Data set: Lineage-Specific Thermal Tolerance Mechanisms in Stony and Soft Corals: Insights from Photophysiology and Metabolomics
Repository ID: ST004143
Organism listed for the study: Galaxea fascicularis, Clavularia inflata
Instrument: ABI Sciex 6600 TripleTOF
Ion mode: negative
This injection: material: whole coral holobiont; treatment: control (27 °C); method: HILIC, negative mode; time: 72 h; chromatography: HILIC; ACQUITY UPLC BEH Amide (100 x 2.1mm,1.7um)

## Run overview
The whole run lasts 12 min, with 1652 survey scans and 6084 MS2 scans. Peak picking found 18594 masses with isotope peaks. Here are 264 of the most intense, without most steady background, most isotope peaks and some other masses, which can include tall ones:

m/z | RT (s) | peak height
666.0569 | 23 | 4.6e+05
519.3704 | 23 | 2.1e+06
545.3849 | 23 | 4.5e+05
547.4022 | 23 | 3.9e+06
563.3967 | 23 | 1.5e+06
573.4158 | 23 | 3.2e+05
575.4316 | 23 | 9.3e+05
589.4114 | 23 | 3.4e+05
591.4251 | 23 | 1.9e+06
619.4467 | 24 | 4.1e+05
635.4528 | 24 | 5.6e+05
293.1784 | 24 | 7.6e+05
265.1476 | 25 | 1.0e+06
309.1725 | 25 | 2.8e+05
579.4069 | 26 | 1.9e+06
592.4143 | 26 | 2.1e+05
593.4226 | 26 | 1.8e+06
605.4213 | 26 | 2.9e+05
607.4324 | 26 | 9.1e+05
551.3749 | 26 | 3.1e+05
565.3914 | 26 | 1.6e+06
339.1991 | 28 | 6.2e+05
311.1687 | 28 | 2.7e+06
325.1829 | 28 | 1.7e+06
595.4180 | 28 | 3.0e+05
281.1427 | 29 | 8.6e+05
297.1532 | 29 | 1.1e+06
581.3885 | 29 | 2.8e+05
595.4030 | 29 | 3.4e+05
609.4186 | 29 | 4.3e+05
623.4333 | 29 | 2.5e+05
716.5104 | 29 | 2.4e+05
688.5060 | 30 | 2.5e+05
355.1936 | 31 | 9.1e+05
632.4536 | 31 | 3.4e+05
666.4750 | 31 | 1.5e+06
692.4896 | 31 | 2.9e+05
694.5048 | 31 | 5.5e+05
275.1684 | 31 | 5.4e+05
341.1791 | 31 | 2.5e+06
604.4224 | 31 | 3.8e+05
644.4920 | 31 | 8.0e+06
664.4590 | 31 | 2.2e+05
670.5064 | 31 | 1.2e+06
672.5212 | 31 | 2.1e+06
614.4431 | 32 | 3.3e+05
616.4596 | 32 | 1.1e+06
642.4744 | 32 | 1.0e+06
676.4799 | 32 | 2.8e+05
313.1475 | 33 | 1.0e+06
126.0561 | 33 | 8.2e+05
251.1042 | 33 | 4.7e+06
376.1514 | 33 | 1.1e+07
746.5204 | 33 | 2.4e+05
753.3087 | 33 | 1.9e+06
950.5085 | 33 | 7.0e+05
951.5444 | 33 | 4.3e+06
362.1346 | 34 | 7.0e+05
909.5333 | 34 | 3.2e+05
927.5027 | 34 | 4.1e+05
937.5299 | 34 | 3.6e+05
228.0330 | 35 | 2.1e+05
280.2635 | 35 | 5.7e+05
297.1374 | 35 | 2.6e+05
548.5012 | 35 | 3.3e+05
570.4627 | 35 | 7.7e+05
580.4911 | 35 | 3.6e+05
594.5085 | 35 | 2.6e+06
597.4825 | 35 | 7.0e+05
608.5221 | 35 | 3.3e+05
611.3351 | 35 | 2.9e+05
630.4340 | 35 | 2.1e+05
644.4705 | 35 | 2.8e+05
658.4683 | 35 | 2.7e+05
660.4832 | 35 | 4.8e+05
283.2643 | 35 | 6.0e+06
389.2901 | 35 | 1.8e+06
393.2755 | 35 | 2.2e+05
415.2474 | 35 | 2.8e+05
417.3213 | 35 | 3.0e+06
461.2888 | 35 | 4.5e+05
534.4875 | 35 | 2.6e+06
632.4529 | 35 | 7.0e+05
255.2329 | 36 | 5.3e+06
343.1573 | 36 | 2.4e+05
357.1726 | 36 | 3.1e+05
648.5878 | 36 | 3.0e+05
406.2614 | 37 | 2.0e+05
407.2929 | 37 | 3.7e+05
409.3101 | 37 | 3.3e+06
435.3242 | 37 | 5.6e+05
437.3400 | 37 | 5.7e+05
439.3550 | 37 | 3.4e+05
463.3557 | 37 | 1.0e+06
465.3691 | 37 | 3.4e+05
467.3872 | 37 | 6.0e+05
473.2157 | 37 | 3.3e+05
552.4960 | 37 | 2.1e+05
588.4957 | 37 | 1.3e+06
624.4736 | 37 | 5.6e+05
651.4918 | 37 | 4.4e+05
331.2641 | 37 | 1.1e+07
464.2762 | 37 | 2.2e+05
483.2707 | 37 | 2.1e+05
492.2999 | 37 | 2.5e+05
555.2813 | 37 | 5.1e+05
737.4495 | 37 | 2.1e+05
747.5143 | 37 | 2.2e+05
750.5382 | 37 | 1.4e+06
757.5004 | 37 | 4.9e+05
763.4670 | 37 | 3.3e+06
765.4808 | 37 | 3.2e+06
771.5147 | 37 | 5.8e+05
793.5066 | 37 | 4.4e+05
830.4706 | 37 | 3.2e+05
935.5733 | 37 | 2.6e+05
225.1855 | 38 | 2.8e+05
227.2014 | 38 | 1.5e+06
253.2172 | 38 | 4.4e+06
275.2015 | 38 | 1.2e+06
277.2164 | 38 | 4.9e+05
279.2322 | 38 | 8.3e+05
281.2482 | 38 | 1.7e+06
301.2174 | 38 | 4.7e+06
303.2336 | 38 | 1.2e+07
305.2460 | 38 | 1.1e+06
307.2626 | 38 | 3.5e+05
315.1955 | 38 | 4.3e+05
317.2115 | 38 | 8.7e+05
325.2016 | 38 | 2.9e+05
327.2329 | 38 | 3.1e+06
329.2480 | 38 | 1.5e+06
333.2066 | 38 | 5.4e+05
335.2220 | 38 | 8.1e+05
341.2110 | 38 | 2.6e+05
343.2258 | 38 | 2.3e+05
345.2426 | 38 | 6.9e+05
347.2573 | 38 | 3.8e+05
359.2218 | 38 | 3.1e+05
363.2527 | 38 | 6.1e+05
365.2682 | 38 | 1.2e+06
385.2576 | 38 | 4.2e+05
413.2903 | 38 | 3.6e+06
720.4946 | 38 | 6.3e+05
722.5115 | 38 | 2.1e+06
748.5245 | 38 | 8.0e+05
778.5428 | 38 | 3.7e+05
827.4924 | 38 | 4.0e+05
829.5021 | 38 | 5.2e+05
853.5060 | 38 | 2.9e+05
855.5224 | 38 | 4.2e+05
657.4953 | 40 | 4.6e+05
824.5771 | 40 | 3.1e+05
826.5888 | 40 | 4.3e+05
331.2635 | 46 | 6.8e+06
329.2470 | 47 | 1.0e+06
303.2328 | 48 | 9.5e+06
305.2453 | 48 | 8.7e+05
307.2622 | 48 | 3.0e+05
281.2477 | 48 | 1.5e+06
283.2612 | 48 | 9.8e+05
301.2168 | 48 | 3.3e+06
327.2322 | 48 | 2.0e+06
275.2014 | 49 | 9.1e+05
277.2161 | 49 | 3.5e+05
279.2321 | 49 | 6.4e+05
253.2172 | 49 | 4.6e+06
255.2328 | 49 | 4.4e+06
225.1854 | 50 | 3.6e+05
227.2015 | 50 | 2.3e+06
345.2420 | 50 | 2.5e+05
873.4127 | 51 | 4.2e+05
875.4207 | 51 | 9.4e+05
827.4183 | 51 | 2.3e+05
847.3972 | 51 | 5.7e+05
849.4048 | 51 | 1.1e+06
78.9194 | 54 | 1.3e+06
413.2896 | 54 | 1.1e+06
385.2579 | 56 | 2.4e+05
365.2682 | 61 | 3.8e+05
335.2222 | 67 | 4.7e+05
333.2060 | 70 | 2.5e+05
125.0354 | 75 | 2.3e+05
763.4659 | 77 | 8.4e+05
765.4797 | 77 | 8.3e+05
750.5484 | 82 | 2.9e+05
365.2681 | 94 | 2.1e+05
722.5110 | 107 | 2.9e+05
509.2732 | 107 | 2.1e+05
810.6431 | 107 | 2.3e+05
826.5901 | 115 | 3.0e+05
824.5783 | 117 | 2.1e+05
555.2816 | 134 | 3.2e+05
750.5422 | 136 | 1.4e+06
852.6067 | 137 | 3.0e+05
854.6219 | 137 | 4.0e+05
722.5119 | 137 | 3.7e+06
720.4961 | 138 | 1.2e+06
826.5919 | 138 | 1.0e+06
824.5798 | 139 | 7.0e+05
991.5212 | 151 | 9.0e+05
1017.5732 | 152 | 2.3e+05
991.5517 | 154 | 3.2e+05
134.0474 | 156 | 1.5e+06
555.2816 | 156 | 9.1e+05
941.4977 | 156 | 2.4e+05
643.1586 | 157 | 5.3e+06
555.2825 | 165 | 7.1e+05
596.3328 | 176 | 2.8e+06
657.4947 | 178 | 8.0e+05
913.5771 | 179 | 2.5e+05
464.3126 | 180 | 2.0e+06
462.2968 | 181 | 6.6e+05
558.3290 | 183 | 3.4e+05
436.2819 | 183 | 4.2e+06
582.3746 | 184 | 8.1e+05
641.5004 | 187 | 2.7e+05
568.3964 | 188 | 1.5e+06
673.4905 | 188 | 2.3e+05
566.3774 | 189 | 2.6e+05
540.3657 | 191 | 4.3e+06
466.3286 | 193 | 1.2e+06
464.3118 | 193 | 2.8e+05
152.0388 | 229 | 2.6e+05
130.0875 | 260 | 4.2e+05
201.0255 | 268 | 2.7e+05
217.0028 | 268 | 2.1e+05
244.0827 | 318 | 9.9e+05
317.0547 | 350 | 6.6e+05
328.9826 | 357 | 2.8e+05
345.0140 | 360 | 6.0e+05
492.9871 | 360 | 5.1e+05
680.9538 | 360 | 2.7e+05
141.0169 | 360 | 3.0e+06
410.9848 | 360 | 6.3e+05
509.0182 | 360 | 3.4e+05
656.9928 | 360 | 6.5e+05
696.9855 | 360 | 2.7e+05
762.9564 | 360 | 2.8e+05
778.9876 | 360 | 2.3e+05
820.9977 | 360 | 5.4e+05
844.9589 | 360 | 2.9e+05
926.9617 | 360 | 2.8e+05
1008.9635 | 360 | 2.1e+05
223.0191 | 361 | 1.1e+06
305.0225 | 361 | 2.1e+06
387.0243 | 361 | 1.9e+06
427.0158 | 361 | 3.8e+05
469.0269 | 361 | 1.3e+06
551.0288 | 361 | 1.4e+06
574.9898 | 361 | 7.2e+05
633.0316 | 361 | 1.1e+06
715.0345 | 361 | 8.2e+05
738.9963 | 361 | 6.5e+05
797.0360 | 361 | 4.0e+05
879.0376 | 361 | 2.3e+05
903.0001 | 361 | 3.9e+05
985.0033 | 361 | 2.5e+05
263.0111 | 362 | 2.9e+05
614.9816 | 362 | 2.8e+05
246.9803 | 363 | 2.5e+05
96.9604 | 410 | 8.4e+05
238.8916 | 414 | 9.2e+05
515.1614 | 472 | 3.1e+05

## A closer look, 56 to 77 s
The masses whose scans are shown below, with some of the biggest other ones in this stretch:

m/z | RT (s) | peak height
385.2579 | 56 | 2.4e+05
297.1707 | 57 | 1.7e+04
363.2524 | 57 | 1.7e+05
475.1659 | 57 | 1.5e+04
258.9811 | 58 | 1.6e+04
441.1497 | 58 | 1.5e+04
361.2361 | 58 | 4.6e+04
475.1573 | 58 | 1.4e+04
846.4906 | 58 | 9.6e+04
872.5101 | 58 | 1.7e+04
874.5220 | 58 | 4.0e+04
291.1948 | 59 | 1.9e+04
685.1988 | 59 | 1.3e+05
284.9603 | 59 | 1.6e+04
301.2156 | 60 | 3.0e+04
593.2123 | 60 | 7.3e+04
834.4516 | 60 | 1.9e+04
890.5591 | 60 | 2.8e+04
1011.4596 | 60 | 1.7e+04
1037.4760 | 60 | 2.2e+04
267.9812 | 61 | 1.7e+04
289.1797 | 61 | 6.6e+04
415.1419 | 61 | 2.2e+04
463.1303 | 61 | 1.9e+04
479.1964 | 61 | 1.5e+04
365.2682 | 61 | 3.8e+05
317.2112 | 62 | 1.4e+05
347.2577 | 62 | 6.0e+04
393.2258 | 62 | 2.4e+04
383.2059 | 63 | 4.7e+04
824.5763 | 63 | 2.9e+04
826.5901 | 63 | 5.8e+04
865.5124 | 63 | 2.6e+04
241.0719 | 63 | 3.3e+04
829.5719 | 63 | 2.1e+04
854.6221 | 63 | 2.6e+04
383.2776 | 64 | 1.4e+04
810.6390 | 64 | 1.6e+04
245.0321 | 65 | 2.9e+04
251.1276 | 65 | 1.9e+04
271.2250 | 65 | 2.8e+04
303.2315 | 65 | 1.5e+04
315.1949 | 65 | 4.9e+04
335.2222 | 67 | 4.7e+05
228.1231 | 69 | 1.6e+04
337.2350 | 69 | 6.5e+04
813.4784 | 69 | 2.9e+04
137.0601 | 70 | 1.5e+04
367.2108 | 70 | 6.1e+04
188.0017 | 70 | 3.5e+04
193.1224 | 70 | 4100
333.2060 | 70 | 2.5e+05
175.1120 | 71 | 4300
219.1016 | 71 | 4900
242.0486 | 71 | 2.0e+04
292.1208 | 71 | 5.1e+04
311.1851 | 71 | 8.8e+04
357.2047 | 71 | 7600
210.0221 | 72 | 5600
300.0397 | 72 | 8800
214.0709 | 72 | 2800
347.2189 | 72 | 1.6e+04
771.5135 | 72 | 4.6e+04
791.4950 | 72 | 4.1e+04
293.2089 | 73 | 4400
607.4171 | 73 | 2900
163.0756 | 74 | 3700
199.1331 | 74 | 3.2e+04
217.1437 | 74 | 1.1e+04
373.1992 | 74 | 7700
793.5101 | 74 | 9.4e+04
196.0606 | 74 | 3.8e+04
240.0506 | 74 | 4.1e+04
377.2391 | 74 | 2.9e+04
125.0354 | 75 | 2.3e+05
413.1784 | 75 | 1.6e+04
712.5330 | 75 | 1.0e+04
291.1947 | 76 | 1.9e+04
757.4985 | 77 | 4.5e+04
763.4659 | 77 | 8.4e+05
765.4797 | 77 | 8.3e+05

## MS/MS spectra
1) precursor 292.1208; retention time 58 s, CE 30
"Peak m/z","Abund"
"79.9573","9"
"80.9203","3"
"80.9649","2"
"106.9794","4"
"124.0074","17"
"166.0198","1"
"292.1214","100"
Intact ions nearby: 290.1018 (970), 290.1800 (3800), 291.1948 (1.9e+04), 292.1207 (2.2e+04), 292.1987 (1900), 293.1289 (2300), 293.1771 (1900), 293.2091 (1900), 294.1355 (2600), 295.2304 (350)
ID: Ion C12H22NO5S-, likely [M-H]- of C12H23NO5S; structure open. Class: Fatty Acyls.
Peaks:
- 80.9649: HO3S-
- 124.0074: C2H6NO3S-
- 292.1214: C12H22NO5S- (precursor)

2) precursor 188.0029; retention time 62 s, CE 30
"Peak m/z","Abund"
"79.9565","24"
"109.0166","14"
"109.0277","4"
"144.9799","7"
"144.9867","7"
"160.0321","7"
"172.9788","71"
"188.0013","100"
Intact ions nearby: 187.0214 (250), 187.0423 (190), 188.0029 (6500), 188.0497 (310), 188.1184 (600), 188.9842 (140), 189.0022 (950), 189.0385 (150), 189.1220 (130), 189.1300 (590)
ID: Ion C6H6NO4S-, likely [M-H]- of C6H7NO4S; structure open.
Peaks:
- 109.0166: C5H3NO2-•
- 172.9788: C5H3NO4S-•
- 188.0013: C6H6NO4S- (precursor)
Ranked candidates for C6H7NO4S [M-H]-:
- 5-methoxypyridine-3-sulfonic acid, COc1cncc(S(=O)(=O)O)c1: 0.22
- 6-methoxypyridine-3-sulfonic acid, COc1ccc(S(=O)(=O)O)cn1: 0.17
- other: 0.61

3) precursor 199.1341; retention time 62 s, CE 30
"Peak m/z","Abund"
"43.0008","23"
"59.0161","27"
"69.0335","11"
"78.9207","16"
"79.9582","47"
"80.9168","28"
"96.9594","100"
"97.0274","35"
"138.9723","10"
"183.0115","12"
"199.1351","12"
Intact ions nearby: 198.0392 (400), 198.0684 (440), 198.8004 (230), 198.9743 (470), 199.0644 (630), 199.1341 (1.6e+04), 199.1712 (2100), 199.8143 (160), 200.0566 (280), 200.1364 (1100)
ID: Tentative composition C11H19O3-. A better scan would help confirm this. Some main peaks are unassigned, so the spectrum may be mixed.

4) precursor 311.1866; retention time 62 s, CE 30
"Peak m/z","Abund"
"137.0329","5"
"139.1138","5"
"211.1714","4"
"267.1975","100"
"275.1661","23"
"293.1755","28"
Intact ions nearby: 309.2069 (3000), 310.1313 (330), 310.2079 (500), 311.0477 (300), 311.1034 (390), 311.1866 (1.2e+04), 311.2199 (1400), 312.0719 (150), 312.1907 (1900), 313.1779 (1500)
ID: Ion C17H27O5-, likely [M-H]- of C17H28O5; structure open.
Peaks:
- 139.1138: C9H15O-
- 211.1714: C13H23O2-
- 267.1975: C16H27O3- (loss of CO2)
- 275.1661: C17H23O3- (loss of 2 H2O)
- 293.1755: C17H25O4- (loss of H2O)
Ranked candidates for C17H28O5 [M-H]-:
- 11-(2-hydroxy-3,4-dimethyl-5-oxofuran-2-yl)undecanoic acid, CC1=C(C)C(O)(CCCCCCCCCCC(=O)O)OC1=O: 0.35
- other: 0.65

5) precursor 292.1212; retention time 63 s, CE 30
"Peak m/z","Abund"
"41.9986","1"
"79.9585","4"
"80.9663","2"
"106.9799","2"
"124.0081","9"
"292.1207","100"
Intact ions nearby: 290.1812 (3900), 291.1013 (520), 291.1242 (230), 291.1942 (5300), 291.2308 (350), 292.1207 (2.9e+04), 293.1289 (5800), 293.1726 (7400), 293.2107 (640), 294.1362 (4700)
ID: Ion C12H22NO5S-, likely [M-H]- of C12H23NO5S; structure open. Class: Fatty Acyls.
Peaks:
- 41.9986: CNO-
- 106.9799: C2H3O3S-
- 124.0081: C2H6NO3S-
- 292.1207: C12H22NO5S- (precursor)

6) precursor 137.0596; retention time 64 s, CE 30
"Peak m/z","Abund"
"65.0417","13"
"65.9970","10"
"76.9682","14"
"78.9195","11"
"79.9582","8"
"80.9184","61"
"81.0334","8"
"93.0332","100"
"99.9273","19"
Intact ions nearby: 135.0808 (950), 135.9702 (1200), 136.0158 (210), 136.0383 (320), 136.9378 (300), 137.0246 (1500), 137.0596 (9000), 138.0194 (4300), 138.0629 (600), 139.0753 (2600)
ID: Composition C8H9O2-; not identified further. A better scan would help confirm this. Some main peaks are unassigned, so the spectrum may be mixed.

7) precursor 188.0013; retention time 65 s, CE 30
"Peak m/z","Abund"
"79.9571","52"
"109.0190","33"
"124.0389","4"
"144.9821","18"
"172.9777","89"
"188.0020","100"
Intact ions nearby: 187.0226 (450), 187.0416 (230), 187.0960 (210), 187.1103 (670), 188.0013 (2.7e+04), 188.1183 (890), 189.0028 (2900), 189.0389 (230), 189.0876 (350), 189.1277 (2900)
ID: Ion C6H6NO4S-, likely [M-H]- of C6H7NO4S; structure open.
Peaks:
- 172.9777: C5H3NO4S-•
- 188.0020: C6H6NO4S- (precursor)
Ranked candidates for C6H7NO4S [M-H]-:
- 5-methoxypyridine-3-sulfonic acid, COc1cncc(S(=O)(=O)O)c1: 0.22
- 6-methoxypyridine-3-sulfonic acid, COc1ccc(S(=O)(=O)O)cn1: 0.17
- other: 0.61

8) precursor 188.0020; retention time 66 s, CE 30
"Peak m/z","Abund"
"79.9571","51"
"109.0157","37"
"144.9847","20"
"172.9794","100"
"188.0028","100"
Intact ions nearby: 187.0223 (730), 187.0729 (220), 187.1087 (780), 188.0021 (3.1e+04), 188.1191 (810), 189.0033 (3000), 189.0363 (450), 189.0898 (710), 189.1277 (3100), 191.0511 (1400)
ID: Ion C6H6NO4S-, likely [M-H]- of C6H7NO4S; structure open.
Peaks:
- 109.0157: C5H3NO2-•
- 144.9847: C4H3NO3S-•
- 172.9794: C5H3NO4S-•
- 188.0028: C6H6NO4S- (precursor)
Ranked candidates for C6H7NO4S [M-H]-:
- 5-methoxypyridine-3-sulfonic acid, COc1cncc(S(=O)(=O)O)c1: 0.22
- 6-methoxypyridine-3-sulfonic acid, COc1ccc(S(=O)(=O)O)cn1: 0.17
- other: 0.61

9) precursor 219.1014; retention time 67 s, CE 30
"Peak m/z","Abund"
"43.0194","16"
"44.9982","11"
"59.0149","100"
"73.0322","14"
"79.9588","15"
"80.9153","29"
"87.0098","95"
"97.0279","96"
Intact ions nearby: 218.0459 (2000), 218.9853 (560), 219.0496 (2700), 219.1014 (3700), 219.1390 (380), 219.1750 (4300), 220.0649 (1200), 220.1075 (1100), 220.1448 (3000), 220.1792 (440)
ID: Tentative composition C13H15O3-. The spectrum may be mixed.
Peaks:
- 43.0194: C2H3O-
- 44.9982: CHO2-
- 59.0149: C2H3O2-
- 87.0098: C3H3O3-

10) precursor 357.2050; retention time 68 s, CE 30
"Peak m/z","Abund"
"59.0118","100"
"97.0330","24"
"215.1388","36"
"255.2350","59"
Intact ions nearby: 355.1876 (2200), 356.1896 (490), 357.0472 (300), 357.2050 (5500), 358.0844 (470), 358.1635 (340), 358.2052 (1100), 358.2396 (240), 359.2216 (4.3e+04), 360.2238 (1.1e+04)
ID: Composition C22H29O4-; not identified further. Some main peaks are unassigned, so the spectrum may be mixed.

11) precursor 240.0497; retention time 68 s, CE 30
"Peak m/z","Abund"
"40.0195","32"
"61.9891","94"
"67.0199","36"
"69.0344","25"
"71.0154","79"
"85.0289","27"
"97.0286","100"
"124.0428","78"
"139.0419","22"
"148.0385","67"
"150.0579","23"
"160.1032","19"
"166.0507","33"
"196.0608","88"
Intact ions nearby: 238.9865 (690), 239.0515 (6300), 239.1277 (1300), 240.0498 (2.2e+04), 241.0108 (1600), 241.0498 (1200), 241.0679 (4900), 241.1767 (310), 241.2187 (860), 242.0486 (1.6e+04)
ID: Composition C10H10NO6-; not identified further.
Peaks:
- 40.0195: C2H2N-
- 67.0199: C4H3O-
- 69.0344: C4H5O-
- 85.0289: C4H5O2-
- 97.0286: C5H5O2-
- 166.0507: C8H8NO3- (loss of C2H2O3)
- 196.0608: C9H10NO4- (loss of CO2)

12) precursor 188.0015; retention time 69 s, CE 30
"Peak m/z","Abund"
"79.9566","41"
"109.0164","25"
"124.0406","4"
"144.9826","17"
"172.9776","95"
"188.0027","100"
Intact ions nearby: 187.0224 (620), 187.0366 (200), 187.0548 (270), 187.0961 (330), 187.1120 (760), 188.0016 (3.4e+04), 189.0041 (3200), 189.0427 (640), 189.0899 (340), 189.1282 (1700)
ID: Composition C6H6NO4S-; not identified further.
Peaks:
- 109.0164: C5H3NO2-•
- 124.0406: C6H6NO2- (loss of O2S)
- 144.9826: C4H3NO3S-•
- 172.9776: C5H3NO4S-•
- 188.0027: C6H6NO4S- (precursor)

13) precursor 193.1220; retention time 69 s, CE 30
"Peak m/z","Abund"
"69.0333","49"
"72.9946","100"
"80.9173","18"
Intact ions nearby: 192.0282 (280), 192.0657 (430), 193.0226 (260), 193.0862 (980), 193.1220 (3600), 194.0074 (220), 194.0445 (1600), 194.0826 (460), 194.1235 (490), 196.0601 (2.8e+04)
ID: Tentative composition C12H17O2-. A better scan would help confirm this. Some main peaks are unassigned, so the spectrum may be mixed.

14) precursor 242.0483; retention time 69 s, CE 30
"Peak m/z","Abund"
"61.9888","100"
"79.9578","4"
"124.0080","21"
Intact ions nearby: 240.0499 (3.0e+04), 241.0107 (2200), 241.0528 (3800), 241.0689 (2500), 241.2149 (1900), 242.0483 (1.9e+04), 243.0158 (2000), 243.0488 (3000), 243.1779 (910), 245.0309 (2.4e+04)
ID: Tentative composition C10H10NO6-. The selected precursor is its M+2 isotope peak.

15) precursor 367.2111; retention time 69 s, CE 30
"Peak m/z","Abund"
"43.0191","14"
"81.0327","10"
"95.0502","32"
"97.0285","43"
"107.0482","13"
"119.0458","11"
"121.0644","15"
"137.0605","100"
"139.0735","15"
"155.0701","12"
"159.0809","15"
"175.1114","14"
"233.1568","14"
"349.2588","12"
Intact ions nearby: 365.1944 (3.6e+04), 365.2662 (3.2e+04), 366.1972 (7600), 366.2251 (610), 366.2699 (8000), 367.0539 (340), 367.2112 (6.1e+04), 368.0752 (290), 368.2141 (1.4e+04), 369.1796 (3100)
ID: Ion C20H31O6-, likely [M-H]- of C20H32O6; structure open.
Peaks:
- 43.0191: C2H3O-
- 95.0502: C6H7O-
- 97.0285: C5H5O2-
- 137.0605: C8H9O2-
- 155.0701: C8H11O3-
- 159.0809: C11H11O-
- 175.1114: C12H15O-

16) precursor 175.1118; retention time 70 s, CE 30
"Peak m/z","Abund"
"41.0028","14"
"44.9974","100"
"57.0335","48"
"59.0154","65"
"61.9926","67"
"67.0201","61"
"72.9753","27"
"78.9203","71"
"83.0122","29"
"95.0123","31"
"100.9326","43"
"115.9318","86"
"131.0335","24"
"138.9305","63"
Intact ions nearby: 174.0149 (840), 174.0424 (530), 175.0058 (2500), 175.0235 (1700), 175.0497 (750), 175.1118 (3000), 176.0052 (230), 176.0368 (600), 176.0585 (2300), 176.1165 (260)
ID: Appears at about the same time as scan 15, whose fragments include this mass, so it may be a piece formed before the scan. Without that clue: Tentative composition C12H15O-. Possibly formed in the source. Some main peaks are unassigned, so the spectrum may be mixed. The spectrum may be mixed.

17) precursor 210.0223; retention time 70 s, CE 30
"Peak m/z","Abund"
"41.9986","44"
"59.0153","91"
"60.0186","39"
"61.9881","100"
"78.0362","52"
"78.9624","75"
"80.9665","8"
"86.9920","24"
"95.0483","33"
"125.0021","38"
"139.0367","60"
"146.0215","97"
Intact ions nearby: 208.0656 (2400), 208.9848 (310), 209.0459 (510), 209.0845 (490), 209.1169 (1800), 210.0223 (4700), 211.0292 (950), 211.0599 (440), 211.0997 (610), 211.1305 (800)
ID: Tentative composition C9H8NO3S-. A better scan would help confirm this.

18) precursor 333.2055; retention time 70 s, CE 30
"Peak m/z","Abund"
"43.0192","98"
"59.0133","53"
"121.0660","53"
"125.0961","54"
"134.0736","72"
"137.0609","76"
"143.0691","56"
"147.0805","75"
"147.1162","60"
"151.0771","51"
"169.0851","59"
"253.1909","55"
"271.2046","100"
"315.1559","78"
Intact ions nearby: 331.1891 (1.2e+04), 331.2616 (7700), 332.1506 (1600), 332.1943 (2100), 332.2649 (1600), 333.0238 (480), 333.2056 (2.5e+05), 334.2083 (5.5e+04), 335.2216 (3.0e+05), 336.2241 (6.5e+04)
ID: Ion C20H29O4-, likely [M-H]- of C20H30O4; structure open.
Peaks:
- 43.0192: C2H3O-
- 59.0133: C2H3O2-
- 121.0660: C8H9O-
- 125.0961: C8H13O-
- 134.0736: C9H10O-•
- 137.0609: C8H9O2-
- 147.0805: C10H11O-
- 151.0771: C9H11O2-
- 271.2046: C19H27O- (loss of CH2O3)

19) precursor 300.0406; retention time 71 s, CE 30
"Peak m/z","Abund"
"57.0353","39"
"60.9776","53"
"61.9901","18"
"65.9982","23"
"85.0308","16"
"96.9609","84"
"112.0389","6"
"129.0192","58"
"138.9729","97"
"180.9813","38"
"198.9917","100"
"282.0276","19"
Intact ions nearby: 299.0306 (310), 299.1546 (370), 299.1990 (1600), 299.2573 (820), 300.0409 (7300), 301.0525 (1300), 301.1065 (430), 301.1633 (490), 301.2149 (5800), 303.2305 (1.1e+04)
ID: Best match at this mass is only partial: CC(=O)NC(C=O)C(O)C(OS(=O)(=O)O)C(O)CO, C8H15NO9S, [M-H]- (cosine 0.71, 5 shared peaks). Ranked ion formulas (unconfirmed): C8H16NO7P2- 0.40. Precursor loses C8H13NO5 to 96.9609. Fragments with one fitting formula: 57.0353 C3H5O-.

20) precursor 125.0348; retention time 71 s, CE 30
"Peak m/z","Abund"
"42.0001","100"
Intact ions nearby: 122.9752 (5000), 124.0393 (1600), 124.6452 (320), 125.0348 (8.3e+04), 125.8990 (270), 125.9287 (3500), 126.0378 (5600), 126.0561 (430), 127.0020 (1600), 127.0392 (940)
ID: Composition C5H5N2O2-; not identified further. A better scan would help confirm this. Some main peaks are unassigned, so the spectrum may be mixed.

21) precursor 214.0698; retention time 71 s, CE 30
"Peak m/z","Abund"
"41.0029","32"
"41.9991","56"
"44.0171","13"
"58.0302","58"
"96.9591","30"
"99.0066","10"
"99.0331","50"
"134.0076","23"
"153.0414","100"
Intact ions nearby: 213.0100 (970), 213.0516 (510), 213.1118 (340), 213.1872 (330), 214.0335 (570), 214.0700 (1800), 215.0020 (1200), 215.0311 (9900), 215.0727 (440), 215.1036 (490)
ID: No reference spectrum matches. Formula: undetermined. Fragments with one fitting formula: 58.0302 C2H4NO-, 41.0029 C2HO-.

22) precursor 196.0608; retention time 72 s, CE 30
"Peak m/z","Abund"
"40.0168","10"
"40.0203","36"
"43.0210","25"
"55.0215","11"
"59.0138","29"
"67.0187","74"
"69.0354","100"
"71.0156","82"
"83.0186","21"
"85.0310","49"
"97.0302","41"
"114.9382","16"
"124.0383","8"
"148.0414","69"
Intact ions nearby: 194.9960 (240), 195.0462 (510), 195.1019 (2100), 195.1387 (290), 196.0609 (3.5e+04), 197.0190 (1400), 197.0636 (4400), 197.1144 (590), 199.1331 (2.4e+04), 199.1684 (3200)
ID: Appears at about the same time as scan 11, which has this ion among its fragments, so it may be a piece broken off in the ion source. From this scan alone: Ion C9H10NO4-, likely [M-H]- of C9H11NO4; structure open.
Peaks:
- 40.0203: C2H2N-
- 59.0138: C2H3O2-
- 67.0187: C4H3O-
- 69.0354: C4H5O-
- 97.0302: C5H5O2- (loss of C4H5NO2)
- 148.0414: C8H6NO2- (loss of CH4O2)

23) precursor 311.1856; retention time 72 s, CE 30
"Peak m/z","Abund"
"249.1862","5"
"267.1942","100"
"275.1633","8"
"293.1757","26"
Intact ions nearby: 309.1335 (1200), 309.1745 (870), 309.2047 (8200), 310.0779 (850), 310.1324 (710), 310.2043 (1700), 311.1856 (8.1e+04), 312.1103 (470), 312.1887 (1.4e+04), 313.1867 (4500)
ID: Tentative composition C17H27O5-. This ion alone may not settle the call.

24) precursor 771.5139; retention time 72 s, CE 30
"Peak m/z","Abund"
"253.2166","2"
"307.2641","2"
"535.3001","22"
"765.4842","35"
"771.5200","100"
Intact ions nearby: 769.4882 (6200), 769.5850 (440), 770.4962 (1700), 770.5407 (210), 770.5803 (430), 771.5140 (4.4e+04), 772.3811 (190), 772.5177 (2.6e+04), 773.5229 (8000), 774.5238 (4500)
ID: Tentative composition C42H76O10P-. A better scan would help confirm this.

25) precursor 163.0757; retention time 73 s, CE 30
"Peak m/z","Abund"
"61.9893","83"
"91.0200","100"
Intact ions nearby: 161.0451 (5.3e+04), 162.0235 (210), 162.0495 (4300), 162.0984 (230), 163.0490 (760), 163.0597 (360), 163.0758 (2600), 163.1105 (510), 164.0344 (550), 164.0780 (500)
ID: Tentative composition C10H11O2-. This ion alone may not settle the call.

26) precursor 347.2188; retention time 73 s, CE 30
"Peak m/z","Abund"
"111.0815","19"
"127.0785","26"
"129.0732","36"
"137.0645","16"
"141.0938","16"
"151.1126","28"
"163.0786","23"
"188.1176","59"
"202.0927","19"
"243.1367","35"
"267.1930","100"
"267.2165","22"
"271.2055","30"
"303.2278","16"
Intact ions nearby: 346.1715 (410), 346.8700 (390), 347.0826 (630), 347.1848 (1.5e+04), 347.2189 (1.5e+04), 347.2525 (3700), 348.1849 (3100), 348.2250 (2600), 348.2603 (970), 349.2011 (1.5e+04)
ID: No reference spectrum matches. Formula: undetermined. The spectrum may be mixed.

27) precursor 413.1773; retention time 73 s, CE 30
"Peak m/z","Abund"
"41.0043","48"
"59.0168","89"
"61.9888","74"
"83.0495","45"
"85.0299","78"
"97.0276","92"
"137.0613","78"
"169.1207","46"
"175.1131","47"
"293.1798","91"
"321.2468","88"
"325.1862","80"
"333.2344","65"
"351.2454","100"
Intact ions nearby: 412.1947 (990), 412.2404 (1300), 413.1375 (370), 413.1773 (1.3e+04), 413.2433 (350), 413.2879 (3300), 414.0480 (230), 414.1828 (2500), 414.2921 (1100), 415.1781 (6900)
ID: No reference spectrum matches. Formula: undetermined. Fragments with one fitting formula: 85.0299 C4H5O2-, 41.0043 C2HO-.

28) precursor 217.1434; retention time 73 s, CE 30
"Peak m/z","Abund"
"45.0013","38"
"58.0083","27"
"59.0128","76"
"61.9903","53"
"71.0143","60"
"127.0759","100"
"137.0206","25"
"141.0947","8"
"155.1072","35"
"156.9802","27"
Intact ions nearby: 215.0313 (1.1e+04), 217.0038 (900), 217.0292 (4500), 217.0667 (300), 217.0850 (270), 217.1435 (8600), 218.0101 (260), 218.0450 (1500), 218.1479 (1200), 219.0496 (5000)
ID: Composition C11H21O4-; not identified further.
Peaks:
- 59.0128: C2H3O2-
- 71.0143: C3H3O2-
- 127.0759: C7H11O2- (loss of C4H10O2)
- 155.1072: C9H15O2- (loss of C2H6O2)

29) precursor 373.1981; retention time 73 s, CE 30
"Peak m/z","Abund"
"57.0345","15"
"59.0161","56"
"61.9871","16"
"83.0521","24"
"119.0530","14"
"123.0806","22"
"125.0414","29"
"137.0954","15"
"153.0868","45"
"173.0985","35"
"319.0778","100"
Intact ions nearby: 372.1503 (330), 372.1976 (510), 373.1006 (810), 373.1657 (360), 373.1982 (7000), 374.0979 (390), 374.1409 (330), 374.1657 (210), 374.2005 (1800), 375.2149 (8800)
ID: Tentative composition C22H29O5-. A better scan would help confirm this. Some main peaks are unassigned, so the spectrum may be mixed.

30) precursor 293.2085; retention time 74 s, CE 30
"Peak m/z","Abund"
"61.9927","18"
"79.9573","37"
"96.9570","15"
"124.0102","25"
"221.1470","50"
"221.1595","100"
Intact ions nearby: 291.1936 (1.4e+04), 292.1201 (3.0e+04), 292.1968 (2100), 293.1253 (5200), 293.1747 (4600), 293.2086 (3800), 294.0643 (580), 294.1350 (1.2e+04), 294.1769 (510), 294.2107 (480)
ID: Tentative composition C16H30NaO3-. This ion alone may not settle the call. The spectrum may be mixed.

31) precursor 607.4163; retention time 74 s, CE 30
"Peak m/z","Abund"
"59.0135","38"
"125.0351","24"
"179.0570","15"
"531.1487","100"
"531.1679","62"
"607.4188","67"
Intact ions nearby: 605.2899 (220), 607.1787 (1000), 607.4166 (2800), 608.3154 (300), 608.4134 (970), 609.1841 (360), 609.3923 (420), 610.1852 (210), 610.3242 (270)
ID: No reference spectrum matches. Formula: undetermined. Fragments with one fitting formula: 125.0351 C5H5N2O2-, 59.0135 C2H3O2-.

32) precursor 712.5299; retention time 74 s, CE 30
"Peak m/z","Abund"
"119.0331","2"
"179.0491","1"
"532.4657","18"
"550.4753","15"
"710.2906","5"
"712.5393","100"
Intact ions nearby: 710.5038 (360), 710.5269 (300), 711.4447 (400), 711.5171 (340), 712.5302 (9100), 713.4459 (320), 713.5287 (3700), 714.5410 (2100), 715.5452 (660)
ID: Ion C40H74NO9-, likely [M-H]- of C40H75NO9; structure open. Class: Sphingolipids.
Peaks:
- 179.0491: C13H7O-
- 532.4657: C38H60O-•
- 550.4753: C38H62O2-•
- 712.5393: C40H74NO9- (precursor)

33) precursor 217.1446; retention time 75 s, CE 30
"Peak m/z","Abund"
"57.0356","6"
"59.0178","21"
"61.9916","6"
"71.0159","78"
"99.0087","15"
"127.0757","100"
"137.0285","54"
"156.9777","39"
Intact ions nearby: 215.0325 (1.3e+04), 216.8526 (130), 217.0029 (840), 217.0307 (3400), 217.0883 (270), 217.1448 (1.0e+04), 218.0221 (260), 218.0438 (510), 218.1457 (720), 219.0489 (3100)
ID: Tentative composition C11H21O4-. Some main peaks are unassigned, so the spectrum may be mixed.

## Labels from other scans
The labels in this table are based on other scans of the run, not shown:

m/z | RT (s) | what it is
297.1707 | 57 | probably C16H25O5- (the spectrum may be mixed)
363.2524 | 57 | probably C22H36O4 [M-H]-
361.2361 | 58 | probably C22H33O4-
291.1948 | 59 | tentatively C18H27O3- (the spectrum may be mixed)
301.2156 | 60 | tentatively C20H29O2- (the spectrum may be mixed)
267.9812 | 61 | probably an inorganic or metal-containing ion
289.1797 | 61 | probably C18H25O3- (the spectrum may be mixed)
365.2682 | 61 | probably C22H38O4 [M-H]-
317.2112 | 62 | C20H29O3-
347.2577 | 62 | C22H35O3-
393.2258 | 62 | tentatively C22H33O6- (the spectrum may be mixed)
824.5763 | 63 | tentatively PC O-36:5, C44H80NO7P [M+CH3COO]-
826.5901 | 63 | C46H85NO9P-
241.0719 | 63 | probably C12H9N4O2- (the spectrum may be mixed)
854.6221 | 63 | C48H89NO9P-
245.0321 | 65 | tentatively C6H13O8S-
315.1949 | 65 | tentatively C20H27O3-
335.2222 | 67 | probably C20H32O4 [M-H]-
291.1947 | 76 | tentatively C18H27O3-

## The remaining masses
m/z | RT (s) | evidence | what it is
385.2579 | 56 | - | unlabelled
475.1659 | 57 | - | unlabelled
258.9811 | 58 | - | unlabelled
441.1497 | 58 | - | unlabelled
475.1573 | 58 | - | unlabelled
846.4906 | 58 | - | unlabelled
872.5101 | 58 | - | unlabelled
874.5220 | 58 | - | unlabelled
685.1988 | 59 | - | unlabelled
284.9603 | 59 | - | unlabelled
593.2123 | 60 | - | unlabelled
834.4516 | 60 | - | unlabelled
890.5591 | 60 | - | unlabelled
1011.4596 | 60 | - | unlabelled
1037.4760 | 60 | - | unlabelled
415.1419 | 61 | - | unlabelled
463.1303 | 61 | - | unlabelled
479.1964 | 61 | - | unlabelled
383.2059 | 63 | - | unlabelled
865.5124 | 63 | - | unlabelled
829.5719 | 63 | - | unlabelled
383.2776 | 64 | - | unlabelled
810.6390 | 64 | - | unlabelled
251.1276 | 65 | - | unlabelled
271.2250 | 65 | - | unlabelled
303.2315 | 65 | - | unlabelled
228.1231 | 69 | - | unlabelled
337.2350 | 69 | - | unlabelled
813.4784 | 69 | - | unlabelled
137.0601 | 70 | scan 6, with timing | C8H9O2-, probably an in-source fragment of the molecule that gives 333.2060 (C20H30O4)
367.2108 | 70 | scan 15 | probably C20H32O6 [M-H]-
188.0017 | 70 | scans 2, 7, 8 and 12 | probably C6H7NO4S [M-H]-
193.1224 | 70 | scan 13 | tentatively C12H17O2- (the spectrum may be mixed)
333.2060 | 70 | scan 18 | probably C20H30O4 [M-H]-
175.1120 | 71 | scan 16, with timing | C12H15O-, probably an in-source fragment of the molecule that gives 367.2108 (C20H32O6)
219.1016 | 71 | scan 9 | tentatively C13H15O3- (the spectrum may be mixed)
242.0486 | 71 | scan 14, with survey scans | probably an isotope peak of 240.0506
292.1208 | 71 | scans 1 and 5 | probably C12H23NO5S [M-H]-
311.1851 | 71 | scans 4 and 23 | probably C17H28O5 [M-H]-
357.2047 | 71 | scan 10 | probably C22H29O4- (the spectrum may be mixed)
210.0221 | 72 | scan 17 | tentatively C9H8NO3S-
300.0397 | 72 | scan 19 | unlabelled
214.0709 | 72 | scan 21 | unlabelled
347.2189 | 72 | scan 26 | unlabelled
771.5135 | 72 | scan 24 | tentatively C42H76O10P-
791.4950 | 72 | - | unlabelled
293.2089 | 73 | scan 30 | tentatively C16H30NaO3- (the spectrum may be mixed)
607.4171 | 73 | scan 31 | unlabelled
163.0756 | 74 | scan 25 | tentatively C10H11O2-
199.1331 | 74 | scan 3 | tentatively C11H19O3- (the spectrum may be mixed)
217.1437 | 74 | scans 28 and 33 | C11H21O4-
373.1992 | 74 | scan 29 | tentatively C22H29O5- (the spectrum may be mixed)
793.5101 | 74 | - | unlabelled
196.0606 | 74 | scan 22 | probably C9H11NO4 [M-H]-
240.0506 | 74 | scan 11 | C10H10NO6-
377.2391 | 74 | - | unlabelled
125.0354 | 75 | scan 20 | probably C5H5N2O2- (the spectrum may be mixed)
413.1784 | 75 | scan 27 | unlabelled
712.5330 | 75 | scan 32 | probably C40H75NO9 [M-H]-
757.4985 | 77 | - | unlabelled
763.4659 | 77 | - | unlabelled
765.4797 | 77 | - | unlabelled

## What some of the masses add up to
- At 70 s, 2 masses probably come from one molecule, C20H32O6: 367.2108 [M-H]- and 175.1120 fragment.
- At 70 s, 2 masses probably come from one molecule, C20H30O4: 333.2060 [M-H]- and 137.0601 fragment.